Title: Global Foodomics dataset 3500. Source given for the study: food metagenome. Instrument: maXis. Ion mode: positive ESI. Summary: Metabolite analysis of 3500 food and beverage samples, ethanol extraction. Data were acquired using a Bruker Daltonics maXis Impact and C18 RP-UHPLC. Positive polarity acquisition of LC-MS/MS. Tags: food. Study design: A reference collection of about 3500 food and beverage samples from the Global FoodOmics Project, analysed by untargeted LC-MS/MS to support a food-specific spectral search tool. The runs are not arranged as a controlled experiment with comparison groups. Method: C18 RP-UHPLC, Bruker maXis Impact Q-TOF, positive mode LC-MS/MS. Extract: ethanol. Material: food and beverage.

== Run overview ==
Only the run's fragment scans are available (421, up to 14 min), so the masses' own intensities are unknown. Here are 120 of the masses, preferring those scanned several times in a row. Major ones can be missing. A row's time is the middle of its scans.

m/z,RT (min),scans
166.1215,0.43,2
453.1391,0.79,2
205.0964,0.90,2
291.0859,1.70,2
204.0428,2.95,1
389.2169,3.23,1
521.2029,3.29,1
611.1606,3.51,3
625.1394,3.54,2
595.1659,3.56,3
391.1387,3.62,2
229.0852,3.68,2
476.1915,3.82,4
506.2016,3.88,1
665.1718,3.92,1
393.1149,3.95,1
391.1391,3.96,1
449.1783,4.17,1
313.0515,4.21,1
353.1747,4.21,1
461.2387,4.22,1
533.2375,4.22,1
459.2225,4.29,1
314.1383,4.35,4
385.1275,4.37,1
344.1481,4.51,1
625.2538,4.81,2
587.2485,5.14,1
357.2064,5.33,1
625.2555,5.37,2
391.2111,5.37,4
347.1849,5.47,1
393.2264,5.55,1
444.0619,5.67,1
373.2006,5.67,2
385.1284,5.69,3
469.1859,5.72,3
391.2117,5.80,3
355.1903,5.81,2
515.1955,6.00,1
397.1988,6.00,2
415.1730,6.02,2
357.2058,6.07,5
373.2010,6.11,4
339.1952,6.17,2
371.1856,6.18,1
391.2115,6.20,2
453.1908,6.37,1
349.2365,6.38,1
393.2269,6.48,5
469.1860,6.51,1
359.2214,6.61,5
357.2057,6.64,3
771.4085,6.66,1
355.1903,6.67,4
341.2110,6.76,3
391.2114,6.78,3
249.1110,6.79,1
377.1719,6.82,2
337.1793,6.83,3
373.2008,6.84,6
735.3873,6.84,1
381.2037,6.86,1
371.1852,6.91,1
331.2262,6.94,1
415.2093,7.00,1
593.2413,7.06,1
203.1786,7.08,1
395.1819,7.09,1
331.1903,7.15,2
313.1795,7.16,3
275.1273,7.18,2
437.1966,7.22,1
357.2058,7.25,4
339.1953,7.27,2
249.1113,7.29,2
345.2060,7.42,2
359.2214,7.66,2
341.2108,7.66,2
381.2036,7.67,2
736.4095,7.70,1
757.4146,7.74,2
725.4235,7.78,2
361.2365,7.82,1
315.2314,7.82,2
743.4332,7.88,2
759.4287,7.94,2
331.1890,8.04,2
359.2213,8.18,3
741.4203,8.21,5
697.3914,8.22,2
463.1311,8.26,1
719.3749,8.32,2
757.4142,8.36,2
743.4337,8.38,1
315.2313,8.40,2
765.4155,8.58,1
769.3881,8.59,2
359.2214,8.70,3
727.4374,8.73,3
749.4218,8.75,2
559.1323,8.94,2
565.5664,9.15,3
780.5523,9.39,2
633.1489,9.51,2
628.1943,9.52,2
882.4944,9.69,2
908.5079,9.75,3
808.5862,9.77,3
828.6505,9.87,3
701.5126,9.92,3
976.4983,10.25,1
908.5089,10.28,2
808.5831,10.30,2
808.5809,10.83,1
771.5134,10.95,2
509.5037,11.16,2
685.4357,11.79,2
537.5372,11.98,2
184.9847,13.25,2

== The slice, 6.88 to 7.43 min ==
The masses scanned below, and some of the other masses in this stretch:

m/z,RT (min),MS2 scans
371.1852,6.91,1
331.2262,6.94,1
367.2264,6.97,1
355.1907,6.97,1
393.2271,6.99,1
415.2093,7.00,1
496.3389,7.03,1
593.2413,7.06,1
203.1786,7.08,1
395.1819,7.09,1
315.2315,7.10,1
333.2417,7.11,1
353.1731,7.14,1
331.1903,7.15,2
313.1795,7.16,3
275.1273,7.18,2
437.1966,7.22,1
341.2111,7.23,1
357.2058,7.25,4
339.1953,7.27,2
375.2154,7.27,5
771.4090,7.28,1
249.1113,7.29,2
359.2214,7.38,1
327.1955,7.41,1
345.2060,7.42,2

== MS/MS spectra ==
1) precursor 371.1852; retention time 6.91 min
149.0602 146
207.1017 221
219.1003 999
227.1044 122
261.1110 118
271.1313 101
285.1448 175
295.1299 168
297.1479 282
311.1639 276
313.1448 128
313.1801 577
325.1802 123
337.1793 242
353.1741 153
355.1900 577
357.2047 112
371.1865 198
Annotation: Ion formula C22H27O5+; adduct and structure open. (p = 0.99).
Peak assignments: 207.1017: C12H15O3+ | 219.1003: C13H15O3+ | 227.1044: C15H15O2+ | 261.1110: C15H17O4+ | 271.1313: C17H19O3+ | 285.1448: C18H21O3+ loss of C4H6O2 | 295.1299: C19H19O3+ loss of C3H8O2 | 297.1479: C19H21O3+ loss of C3H6O2 | 311.1639: C20H23O3+ loss of C2H4O2 | 313.1801: C20H25O3+ loss of C2H2O2 | 325.1802: C21H25O3+ loss of CH2O2 | 353.1741: C22H25O4+ loss of H2O | 371.1865: precursor

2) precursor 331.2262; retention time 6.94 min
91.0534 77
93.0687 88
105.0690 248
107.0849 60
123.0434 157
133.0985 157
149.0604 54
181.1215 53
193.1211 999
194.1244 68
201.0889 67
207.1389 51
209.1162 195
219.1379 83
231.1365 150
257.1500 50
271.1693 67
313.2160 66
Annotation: Ion formula C21H31O3+; adduct and structure open. (p = 1.00).
Peak assignments: 91.0534: C7H7+ | 93.0687: C7H9+ | 105.0690: C8H9+ | 107.0849: C8H11+ | 123.0434: C7H7O2+ | 181.1215: C11H17O2+ | 193.1211: C12H17O2+ | 201.0889: C13H13O2+ | 209.1162: C12H17O3+ | 219.1379: C14H19O2+ | 231.1365: C15H19O2+ | 271.1693: C18H23O2+ loss of C3H8O | 313.2160: C21H29O2+ loss of H2O

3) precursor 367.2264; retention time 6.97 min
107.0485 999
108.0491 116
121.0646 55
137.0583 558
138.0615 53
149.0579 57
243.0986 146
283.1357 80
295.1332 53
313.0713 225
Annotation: Tentative composition C24H31O3+. (p = 0.84).
Peak assignments: 107.0485: C7H7O+ | 121.0646: C8H9O+ | 137.0583: C8H9O2+ | 149.0579: C9H9O2+ | 243.0986: C15H15O3+ | 295.1332: C19H19O3+ loss of C5H12
Ranked candidates for C24H30O3 [M+H]+: 8% CC(C)=CCCC(C)=CCc1c(O)cc(O)cc1CCc1ccc(O)cc1 | 4% CC(C)=CCCC(C)=CCc1c(O)cc(CCc2ccc(O)cc2)cc1O | 88% something else

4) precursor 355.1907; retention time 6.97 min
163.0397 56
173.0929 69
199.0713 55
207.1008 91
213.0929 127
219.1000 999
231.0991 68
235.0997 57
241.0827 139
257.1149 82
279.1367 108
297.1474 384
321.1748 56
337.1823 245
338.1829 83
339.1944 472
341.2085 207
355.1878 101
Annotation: Tentative composition C22H27O4+. (p = 0.84).
Peak assignments: 207.1008: C12H15O3+ | 219.1000: C13H15O3+ | 231.0991: C14H15O3+ | 241.0827: C15H13O3+ | 257.1149: C16H17O3+ loss of C6H10O | 279.1367: C19H19O2+ loss of C3H8O2 | 297.1474: C19H21O3+ loss of C3H6O | 355.1878: precursor

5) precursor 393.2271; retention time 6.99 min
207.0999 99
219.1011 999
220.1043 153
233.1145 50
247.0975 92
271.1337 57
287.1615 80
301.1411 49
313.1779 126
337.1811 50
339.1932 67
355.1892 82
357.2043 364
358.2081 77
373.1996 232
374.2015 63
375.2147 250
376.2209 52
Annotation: C22H33O6+; most likely C22H32O6 as [M+H]+. No structure assigned. (p = 0.93).
Peak assignments: 207.0999: C12H15O3+ | 219.1011: C13H15O3+ | 233.1145: C14H17O3+ | 287.1615: C18H23O3+ | 313.1779: C20H25O3+ | 339.1932: C22H27O3+ loss of 3 H2O | 357.2043: C22H29O4+ loss of 2 H2O | 375.2147: C22H31O5+ loss of H2O

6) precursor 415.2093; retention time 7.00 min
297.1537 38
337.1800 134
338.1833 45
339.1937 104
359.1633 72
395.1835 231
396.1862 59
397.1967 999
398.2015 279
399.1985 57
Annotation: Elutes with scan 5, and together they fit one molecule, C22H32O6, as [M+H]+ there and [M+Na]+ here. So this ion is probably C22H32NaO6+.
Peak assignments: 337.1800: C22H25O3+ | 397.1967: C22H30NaO5+ loss of H2O

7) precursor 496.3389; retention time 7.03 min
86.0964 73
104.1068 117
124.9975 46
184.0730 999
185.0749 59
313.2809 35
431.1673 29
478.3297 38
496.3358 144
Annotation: lysophosphatidylcholine; LPC 16:0; C24H50NO7P; [M+H]+.
Peak assignments: 86.0964: C5H12N+ | 104.1068: C5H14NO+ | 184.0730: C5H15NO4P+ | 496.3358: precursor

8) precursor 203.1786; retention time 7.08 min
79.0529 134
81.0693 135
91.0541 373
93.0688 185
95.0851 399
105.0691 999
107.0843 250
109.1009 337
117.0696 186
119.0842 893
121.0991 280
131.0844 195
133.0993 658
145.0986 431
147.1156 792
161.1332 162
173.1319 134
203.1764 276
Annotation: Ion formula C15H23+; adduct and structure open. (p = 1.00).
Peak assignments: 79.0529: C6H7+ | 81.0693: C6H9+ | 91.0541: C7H7+ | 93.0688: C7H9+ | 95.0851: C7H11+ | 105.0691: C8H9+ loss of C7H14 | 107.0843: C8H11+ loss of C7H12 | 109.1009: C8H13+ loss of C7H10 | 117.0696: C9H9+ loss of C6H14 | 119.0842: C9H11+ loss of C6H12 | 131.0844: C10H11+ loss of C5H12 | 133.0993: C10H13+ loss of C5H10 | 147.1156: C11H15+ loss of C4H8 | 173.1319: C13H17+ loss of C2H6 | 203.1764: precursor

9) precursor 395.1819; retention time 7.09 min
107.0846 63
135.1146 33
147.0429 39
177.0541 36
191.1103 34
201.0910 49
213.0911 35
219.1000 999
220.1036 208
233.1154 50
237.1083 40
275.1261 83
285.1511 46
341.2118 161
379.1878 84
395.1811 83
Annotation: C22H28NaO5+; most likely C22H28O5 as [M+Na]+. No structure assigned. Another ion of the same compound would help confirm this. (p = 0.76).
Peak assignments: 107.0846: C8H11+ | 201.0910: C13H13O2+ | 219.1000: C13H15O3+ | 233.1154: C14H17O3+ | 275.1261: C16H19O4+ | 395.1811: precursor

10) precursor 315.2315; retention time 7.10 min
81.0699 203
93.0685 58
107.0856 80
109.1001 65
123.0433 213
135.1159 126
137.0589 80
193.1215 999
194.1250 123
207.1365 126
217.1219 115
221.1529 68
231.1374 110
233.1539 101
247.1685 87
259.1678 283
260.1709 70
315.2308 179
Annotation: Ion formula C21H31O2+; adduct and structure open. (p = 1.00).
Peak assignments: 81.0699: C6H9+ | 93.0685: C7H9+ | 107.0856: C8H11+ | 109.1001: C8H13+ | 123.0433: C7H7O2+ | 135.1159: C10H15+ | 137.0589: C8H9O2+ | 193.1215: C12H17O2+ | 207.1365: C13H19O2+ | 217.1219: C14H17O2+ loss of C7H14 | 221.1529: C14H21O2+ loss of C7H10 | 231.1374: C15H19O2+ loss of C6H12 | 233.1539: C15H21O2+ loss of C6H10 | 247.1685: C16H23O2+ loss of C5H8 | 259.1678: C17H23O2+ loss of C4H8 | 315.2308: precursor

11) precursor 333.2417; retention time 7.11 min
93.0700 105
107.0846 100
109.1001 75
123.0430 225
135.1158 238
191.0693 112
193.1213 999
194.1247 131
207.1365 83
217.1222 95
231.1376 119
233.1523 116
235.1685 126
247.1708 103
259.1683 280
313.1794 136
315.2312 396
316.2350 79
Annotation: Ion formula C21H33O3+; adduct and structure open. (p = 0.99).
Peak assignments: 93.0700: C7H9+ | 107.0846: C8H11+ | 109.1001: C8H13+ | 123.0430: C7H7O2+ | 135.1158: C10H15+ | 191.0693: C11H11O3+ | 193.1213: C12H17O2+ | 207.1365: C13H19O2+ | 217.1222: C14H17O2+ | 231.1376: C15H19O2+ | 233.1523: C15H21O2+ | 235.1685: C15H23O2+ loss of C6H10O | 259.1683: C17H23O2+ loss of C4H10O | 315.2312: C21H31O2+ loss of H2O

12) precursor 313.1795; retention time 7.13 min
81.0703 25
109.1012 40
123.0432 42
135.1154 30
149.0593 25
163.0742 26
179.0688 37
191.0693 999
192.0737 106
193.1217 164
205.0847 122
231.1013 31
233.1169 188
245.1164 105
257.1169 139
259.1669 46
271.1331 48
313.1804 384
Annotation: Ion formula C20H25O3+; adduct and structure open. (p = 0.99).
Peak assignments: 123.0432: C7H7O2+ | 191.0693: C11H11O3+ | 193.1217: C12H17O2+ | 205.0847: C12H13O3+ | 233.1169: C14H17O3+ loss of C6H8 | 245.1164: C15H17O3+ loss of C5H8 | 257.1169: C16H17O3+ loss of C4H8 | 259.1669: C17H23O2+ loss of C3H2O | 271.1331: C17H19O3+ loss of C3H6 | 313.1804: precursor
Ranked candidates: 15% Cannabidivarinic acid, C=C(C)C1CCC(C)=CC1c1c(O)cc(CCC)c(C(=O)O)c1O as [M+H-H2O]+ | 15% C=C(C)C1CCC(C)=CC1c1c(O)cc(C=CC(C)=O)cc1O as [M+H]+ | 5% CCCc1cc2c(c(O)c1C(=O)O)C1C=C(C)CCC1C(C)(C)O2 as [M+H-H2O]+ | 65% something else

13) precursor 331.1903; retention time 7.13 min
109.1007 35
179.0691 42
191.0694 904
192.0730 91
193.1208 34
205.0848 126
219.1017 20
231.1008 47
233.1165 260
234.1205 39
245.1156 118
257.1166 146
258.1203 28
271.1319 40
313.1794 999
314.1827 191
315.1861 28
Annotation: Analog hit: Cannabidiolic acid | C=C(C)C1CCC(C)=CC1c1c(O)cc(CCCCC)c(C(=O)O)c1O | [M+H]+ | delta -28.0313 | -C2H4. So [M+H]+ of C20H26O4. Treat the relationship as a lead only.
Peak assignments: 109.1007: C8H13+ | 179.0691: C10H11O3+ | 191.0694: C11H11O3+ | 193.1208: C12H17O2+ | 205.0848: C12H13O3+ | 219.1017: C13H15O3+ | 233.1165: C14H17O3+ loss of C6H10O | 245.1156: C15H17O3+ loss of C5H10O | 257.1166: C16H17O3+ loss of C4H10O | 271.1319: C17H19O3+ loss of C3H8O | 313.1794: C20H25O3+ loss of H2O

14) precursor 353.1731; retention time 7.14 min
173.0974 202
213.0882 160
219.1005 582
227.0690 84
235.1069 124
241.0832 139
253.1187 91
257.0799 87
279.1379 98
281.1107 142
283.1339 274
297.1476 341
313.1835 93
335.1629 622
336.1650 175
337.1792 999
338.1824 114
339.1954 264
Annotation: Elutes with scan 13, and together they fit one molecule, C20H26O4, as [M+H]+ there and [M+Na]+ here. So this ion is probably C20H26NaO4+.

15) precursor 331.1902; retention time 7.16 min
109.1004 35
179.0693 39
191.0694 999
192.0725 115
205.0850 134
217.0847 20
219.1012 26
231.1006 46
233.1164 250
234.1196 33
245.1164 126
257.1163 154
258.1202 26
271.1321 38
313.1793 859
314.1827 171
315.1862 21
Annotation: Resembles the [M+H]+ spectrum of Cannabidiolic acid (C=C(C)C1CCC(C)=CC1c1c(O)cc(CCCCC)c(C(=O)O)c1O, m/z 359.2217); the precursor differs by -C2H4. So [M+H]+ of C20H26O4. The link is tentative.
Peak assignments: 109.1004: C8H13+ | 179.0693: C10H11O3+ | 191.0694: C11H11O3+ | 205.0850: C12H13O3+ | 219.1012: C13H15O3+ | 233.1164: C14H17O3+ loss of C6H10O | 245.1164: C15H17O3+ loss of C5H10O | 257.1163: C16H17O3+ loss of C4H10O | 271.1321: C17H19O3+ loss of C3H8O | 313.1793: C20H25O3+ loss of H2O

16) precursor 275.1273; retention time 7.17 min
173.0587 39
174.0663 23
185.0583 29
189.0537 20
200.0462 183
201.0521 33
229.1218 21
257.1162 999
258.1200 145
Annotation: C16H19O4+; most likely C16H18O4 as [M+H]+. No structure assigned. (p = 0.99).
Peak assignments: 200.0462: C12H8O3+• | 257.1162: C16H17O3+ loss of H2O

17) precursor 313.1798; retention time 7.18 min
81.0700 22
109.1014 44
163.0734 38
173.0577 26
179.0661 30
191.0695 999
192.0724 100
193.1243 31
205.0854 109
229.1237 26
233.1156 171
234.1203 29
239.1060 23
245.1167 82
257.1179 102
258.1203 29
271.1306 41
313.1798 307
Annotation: Comes out with scan 13, and together they fit one molecule, C20H26O4, as [M+H]+ there and [M+H-H2O]+ here. The ion is then C20H25O3+.
Peak assignments: 109.1014: C8H13+ | 191.0695: C11H11O3+ | 205.0854: C12H13O3+ | 233.1156: C14H17O3+ loss of C6H8 | 245.1167: C15H17O3+ loss of C5H8 | 271.1306: C17H19O3+ loss of C3H6 | 313.1798: precursor
Ranked candidates: 8% Cannabidivarinic acid, C=C(C)C1CCC(C)=CC1c1c(O)cc(CCC)c(C(=O)O)c1O as [M+H-H2O]+ | 8% C=C(C)C1CCC(C)=CC1c1c(O)cc(C=CC(C)=O)cc1O as [M+H]+ | 5% CCCc1cc2c(c(O)c1C(=O)O)C1C=C(C)CCC1C(C)(C)O2 as [M+H-H2O]+ | 79% something else

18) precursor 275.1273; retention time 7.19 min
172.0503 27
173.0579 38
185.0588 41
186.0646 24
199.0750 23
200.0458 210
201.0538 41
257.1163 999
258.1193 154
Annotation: C16H19O4+; most likely C16H18O4 as [M+H]+. No structure assigned. (p = 0.99).
Peak assignments: 185.0588: C12H9O2+ loss of C4H10O2 | 200.0458: C12H8O3+• | 201.0538: C12H9O3+ loss of C4H10O | 257.1163: C16H17O3+ loss of H2O

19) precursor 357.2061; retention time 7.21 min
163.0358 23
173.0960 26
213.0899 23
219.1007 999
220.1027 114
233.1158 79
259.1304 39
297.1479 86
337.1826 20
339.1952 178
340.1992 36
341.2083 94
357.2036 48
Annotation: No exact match. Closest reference: Cannabidiolic acid, C=C(C)C1CCC(C)=CC1c1c(O)cc(CCCCC)c(C(=O)O)c1O ([M+H]+ 359.2217), shifted by -2.0157 (-H2). Likely C22H28O4, observed as [M+H]+. The scaffold is a hypothesis.
Peak assignments: 173.0960: C12H13O+ | 213.0899: C14H13O2+ | 219.1007: C13H15O3+ | 233.1158: C14H17O3+ | 259.1304: C16H19O3+ loss of C6H10O | 297.1479: C19H21O3+ loss of C3H8O | 339.1952: C22H27O3+ loss of H2O | 357.2036: precursor

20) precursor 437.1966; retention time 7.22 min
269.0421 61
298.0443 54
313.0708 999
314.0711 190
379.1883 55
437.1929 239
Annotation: Tentative composition C26H29O6+. (p = 0.76). Class: Flavonoids.
Peak assignments: 269.0421: C15H9O5+ | 313.0708: C17H13O6+ | 379.1883: C24H27O4+ loss of C2H2O2 | 437.1929: precursor

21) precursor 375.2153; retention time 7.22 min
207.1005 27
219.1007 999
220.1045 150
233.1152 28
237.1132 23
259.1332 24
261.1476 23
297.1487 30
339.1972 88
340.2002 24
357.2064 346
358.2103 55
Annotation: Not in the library, but it fragments like Cannabigerolic acid (CCCCCc1cc(O)c(CC=C(C)CCC=C(C)C)c(O)c1C(=O)O) offset by +13.9793 = +O -H2. That gives C22H30O5 ([M+H]+). Reads as CH2 oxidized to a carbonyl. The scaffold is a hypothesis.
Peak assignments: 207.1005: C12H15O3+ | 219.1007: C13H15O3+ | 233.1152: C14H17O3+ | 261.1476: C16H21O3+ | 357.2064: C22H29O4+ loss of H2O

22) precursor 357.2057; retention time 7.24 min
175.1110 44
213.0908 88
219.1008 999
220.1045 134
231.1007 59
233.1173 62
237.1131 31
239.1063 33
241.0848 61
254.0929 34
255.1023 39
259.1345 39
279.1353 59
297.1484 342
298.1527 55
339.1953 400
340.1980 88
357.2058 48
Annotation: Ion formula C22H29O4+; adduct and structure open. (p = 1.00).
Peak assignments: 175.1110: C12H15O+ | 213.0908: C14H13O2+ | 219.1008: C13H15O3+ | 231.1007: C14H15O3+ | 233.1173: C14H17O3+ | 241.0848: C15H13O3+ | 279.1353: C19H19O2+ | 297.1484: C19H21O3+ loss of C3H8O | 339.1953: C22H27O3+ loss of H2O | 357.2058: precursor

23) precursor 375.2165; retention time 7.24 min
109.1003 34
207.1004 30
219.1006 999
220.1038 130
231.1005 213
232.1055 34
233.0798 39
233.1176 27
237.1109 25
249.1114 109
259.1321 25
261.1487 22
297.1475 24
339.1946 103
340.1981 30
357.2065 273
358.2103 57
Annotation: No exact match. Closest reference: Cannabigerolic acid, CCCCCc1cc(O)c(CC=C(C)CCC=C(C)C)c(O)c1C(=O)O ([M+H]+ 361.2373), shifted by +13.9793 (+O -H2). So [M+H]+ of C22H30O5. The scaffold is a hypothesis.
Peak assignments: 207.1004: C12H15O3+ | 219.1006: C13H15O3+ | 233.0798: C13H13O4+ | 233.1176: C14H17O3+ | 237.1109: C13H17O4+ | 261.1487: C16H21O3+ | 357.2065: C22H29O4+ loss of H2O

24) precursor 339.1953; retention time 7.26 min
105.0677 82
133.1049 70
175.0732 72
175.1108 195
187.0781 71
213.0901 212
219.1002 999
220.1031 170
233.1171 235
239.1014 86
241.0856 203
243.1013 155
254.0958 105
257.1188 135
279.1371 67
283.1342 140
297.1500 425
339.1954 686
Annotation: Appears at about the same time as scan 19, and together they fit one molecule, C22H28O4, as [M+H]+ there and [M+H-H2O]+ here. So this ion is probably C22H27O3+.
Peak assignments: 175.0732: C11H11O2+ | 175.1108: C12H15O+ | 213.0901: C14H13O2+ | 219.1002: C13H15O3+ | 233.1171: C14H17O3+ | 241.0856: C15H13O3+ loss of C7H14 | 243.1013: C15H15O3+ loss of C7H12 | 279.1371: C19H19O2+ loss of C3H8O | 339.1954: precursor

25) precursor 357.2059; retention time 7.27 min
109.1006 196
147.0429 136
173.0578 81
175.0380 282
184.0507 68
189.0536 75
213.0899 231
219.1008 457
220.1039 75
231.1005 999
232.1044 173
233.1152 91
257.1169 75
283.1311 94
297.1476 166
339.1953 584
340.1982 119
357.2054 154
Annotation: Ion formula C22H29O4+; adduct and structure open. (p = 1.00).
Peak assignments: 109.1006: C8H13+ | 147.0429: C9H7O2+ | 173.0578: C11H9O2+ | 175.0380: C10H7O3+ | 189.0536: C11H9O3+ | 213.0899: C14H13O2+ | 219.1008: C13H15O3+ | 231.1005: C14H15O3+ | 233.1152: C14H17O3+ | 257.1169: C16H17O3+ | 283.1311: C18H19O3+ loss of C4H10O | 297.1476: C19H21O3+ loss of C3H8O | 339.1953: C22H27O3+ loss of H2O | 357.2054: precursor

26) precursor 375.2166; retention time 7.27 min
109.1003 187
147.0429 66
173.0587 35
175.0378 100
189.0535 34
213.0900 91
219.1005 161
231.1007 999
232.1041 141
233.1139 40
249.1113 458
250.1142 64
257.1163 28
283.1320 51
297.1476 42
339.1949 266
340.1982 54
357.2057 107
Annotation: C22H31O5+; most likely C22H30O5 as [M+H]+. No structure assigned. (p = 0.90).
Peak assignments: 109.1003: C8H13+ | 147.0429: C9H7O2+ | 175.0378: C10H7O3+ | 213.0900: C14H13O2+ | 219.1005: C13H15O3+ | 231.1007: C14H15O3+ | 249.1113: C14H17O4+ | 297.1476: C19H21O3+ | 339.1949: C22H27O3+ loss of 2 H2O | 357.2057: C22H29O4+ loss of H2O
Ranked candidates for C22H30O5 [M+H]+: 26% C=C(C)C1CCC(C)(O)C2Oc3cc(CCCCC)c(C(=O)O)c(O)c3C12 | 15% Cannabielsoic acid B, C=C(C)C1CCC(C)(O)C2Oc3c(C(=O)O)c(CCCCC)cc(O)c3C12 | 8% CCCCCc1cc2c(c(O)c1C(=O)O)C1C=C(C)CCC1(O)C(C)(C)O2 | 51% something else

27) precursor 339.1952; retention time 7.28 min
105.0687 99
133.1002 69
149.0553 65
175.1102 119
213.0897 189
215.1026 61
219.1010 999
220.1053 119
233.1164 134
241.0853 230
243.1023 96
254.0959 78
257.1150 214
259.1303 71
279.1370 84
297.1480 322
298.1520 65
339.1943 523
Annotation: Appears at about the same time as scan 19, and the two masses fit one molecule, C22H28O4, as [M+H]+ there and [M+H-H2O]+ here. So this ion is probably C22H27O3+.
Peak assignments: 105.0687: C8H9+ | 133.1002: C10H13+ | 175.1102: C12H15O+ | 213.0897: C14H13O2+ | 219.1010: C13H15O3+ | 233.1164: C14H17O3+ | 241.0853: C15H13O3+ loss of C7H14 | 257.1150: C16H17O3+ loss of C6H10 | 259.1303: C16H19O3+ loss of C6H8 | 279.1370: C19H19O2+ loss of C3H8O | 297.1480: C19H21O3+ loss of C3H6 | 339.1943: precursor

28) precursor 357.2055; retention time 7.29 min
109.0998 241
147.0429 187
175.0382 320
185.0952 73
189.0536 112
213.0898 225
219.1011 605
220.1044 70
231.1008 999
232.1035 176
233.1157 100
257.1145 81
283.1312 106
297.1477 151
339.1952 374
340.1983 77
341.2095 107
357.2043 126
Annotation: Ion formula C22H29O4+; adduct and structure open. (p = 1.00).
Peak assignments: 109.0998: C8H13+ | 147.0429: C9H7O2+ | 175.0382: C10H7O3+ | 185.0952: C13H13O+ | 189.0536: C11H9O3+ | 213.0898: C14H13O2+ | 219.1011: C13H15O3+ | 231.1008: C14H15O3+ | 233.1157: C14H17O3+ | 257.1145: C16H17O3+ | 283.1312: C18H19O3+ loss of C4H10O | 297.1477: C19H21O3+ loss of C3H8O | 339.1952: C22H27O3+ loss of H2O | 357.2043: precursor

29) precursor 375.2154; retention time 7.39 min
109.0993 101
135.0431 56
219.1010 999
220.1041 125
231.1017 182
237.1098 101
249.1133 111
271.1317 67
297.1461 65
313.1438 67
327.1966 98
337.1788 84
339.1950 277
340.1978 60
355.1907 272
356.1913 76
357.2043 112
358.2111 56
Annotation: Ion formula C22H31O5+; adduct and structure open. (p = 1.00).
Peak assignments: 109.0993: C8H13+ | 135.0431: C8H7O2+ | 219.1010: C13H15O3+ | 231.1017: C14H15O3+ | 237.1098: C13H17O4+ | 271.1317: C17H19O3+ | 297.1461: C19H21O3+ | 313.1438: C19H21O4+ | 339.1950: C22H27O3+ loss of 2 H2O | 357.2043: C22H29O4+ loss of H2O

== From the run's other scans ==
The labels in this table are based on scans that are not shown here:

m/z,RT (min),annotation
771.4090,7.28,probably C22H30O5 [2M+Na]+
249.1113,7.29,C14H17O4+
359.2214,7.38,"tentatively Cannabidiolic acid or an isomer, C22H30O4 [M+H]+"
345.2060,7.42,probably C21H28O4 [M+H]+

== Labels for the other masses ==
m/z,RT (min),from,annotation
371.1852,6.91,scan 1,C22H27O5+
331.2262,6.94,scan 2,C21H31O3+
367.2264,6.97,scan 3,tentatively C24H31O3+
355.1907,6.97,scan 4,tentatively C22H27O4+
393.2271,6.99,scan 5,probably C22H32O6 [M+H]+
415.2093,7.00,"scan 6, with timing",probably [M+Na]+ of the molecule that gives 393.2271 (C22H32O6)
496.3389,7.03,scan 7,"LPC 16:0, C24H50NO7P [M+H]+"
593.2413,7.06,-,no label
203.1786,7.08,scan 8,C15H23+
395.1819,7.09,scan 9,probably C22H28O5 [M+Na]+
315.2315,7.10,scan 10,C21H31O2+
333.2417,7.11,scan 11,C21H33O3+
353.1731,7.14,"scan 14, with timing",probably [M+Na]+ of the molecule that gives 331.1903 (C20H26O4)
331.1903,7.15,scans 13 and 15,probably C20H26O4 [M+H]+
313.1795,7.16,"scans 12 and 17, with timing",probably [M+H-H2O]+ of the molecule that gives 331.1903 (C20H26O4)
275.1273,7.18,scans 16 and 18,probably C16H18O4 [M+H]+
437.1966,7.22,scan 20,tentatively C26H29O6+
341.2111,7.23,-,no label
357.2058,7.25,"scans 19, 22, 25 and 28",probably C22H28O4 [M+H]+
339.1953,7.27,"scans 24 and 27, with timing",probably [M+H-H2O]+ of the molecule that gives 357.2058 (C22H28O4)
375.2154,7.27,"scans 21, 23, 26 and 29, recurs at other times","probably C22H30O5 [M+H]+ (perhaps background, or a peak's tail)"
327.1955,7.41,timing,probably [M+H-H2O]+ of the molecule that gives 345.2060 (C21H28O4)

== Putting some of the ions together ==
- At 6.99 min, 2 masses probably come from one molecule, C22H32O6: 393.2271 [M+H]+ and 415.2093 [M+Na]+.
- At 7.15 min, 3 masses probably come from one molecule, C20H26O4: 331.1903 [M+H]+, 353.1731 [M+Na]+ and 313.1795 [M+H-H2O]+.
- At 7.25 min, 2 masses probably come from one molecule, C22H28O4: 357.2058 [M+H]+ and 339.1953 [M+H-H2O]+.
- At 7.42 min, 2 masses probably come from one molecule, C21H28O4: 345.2060 [M+H]+ and 327.1955 [M+H-H2O]+.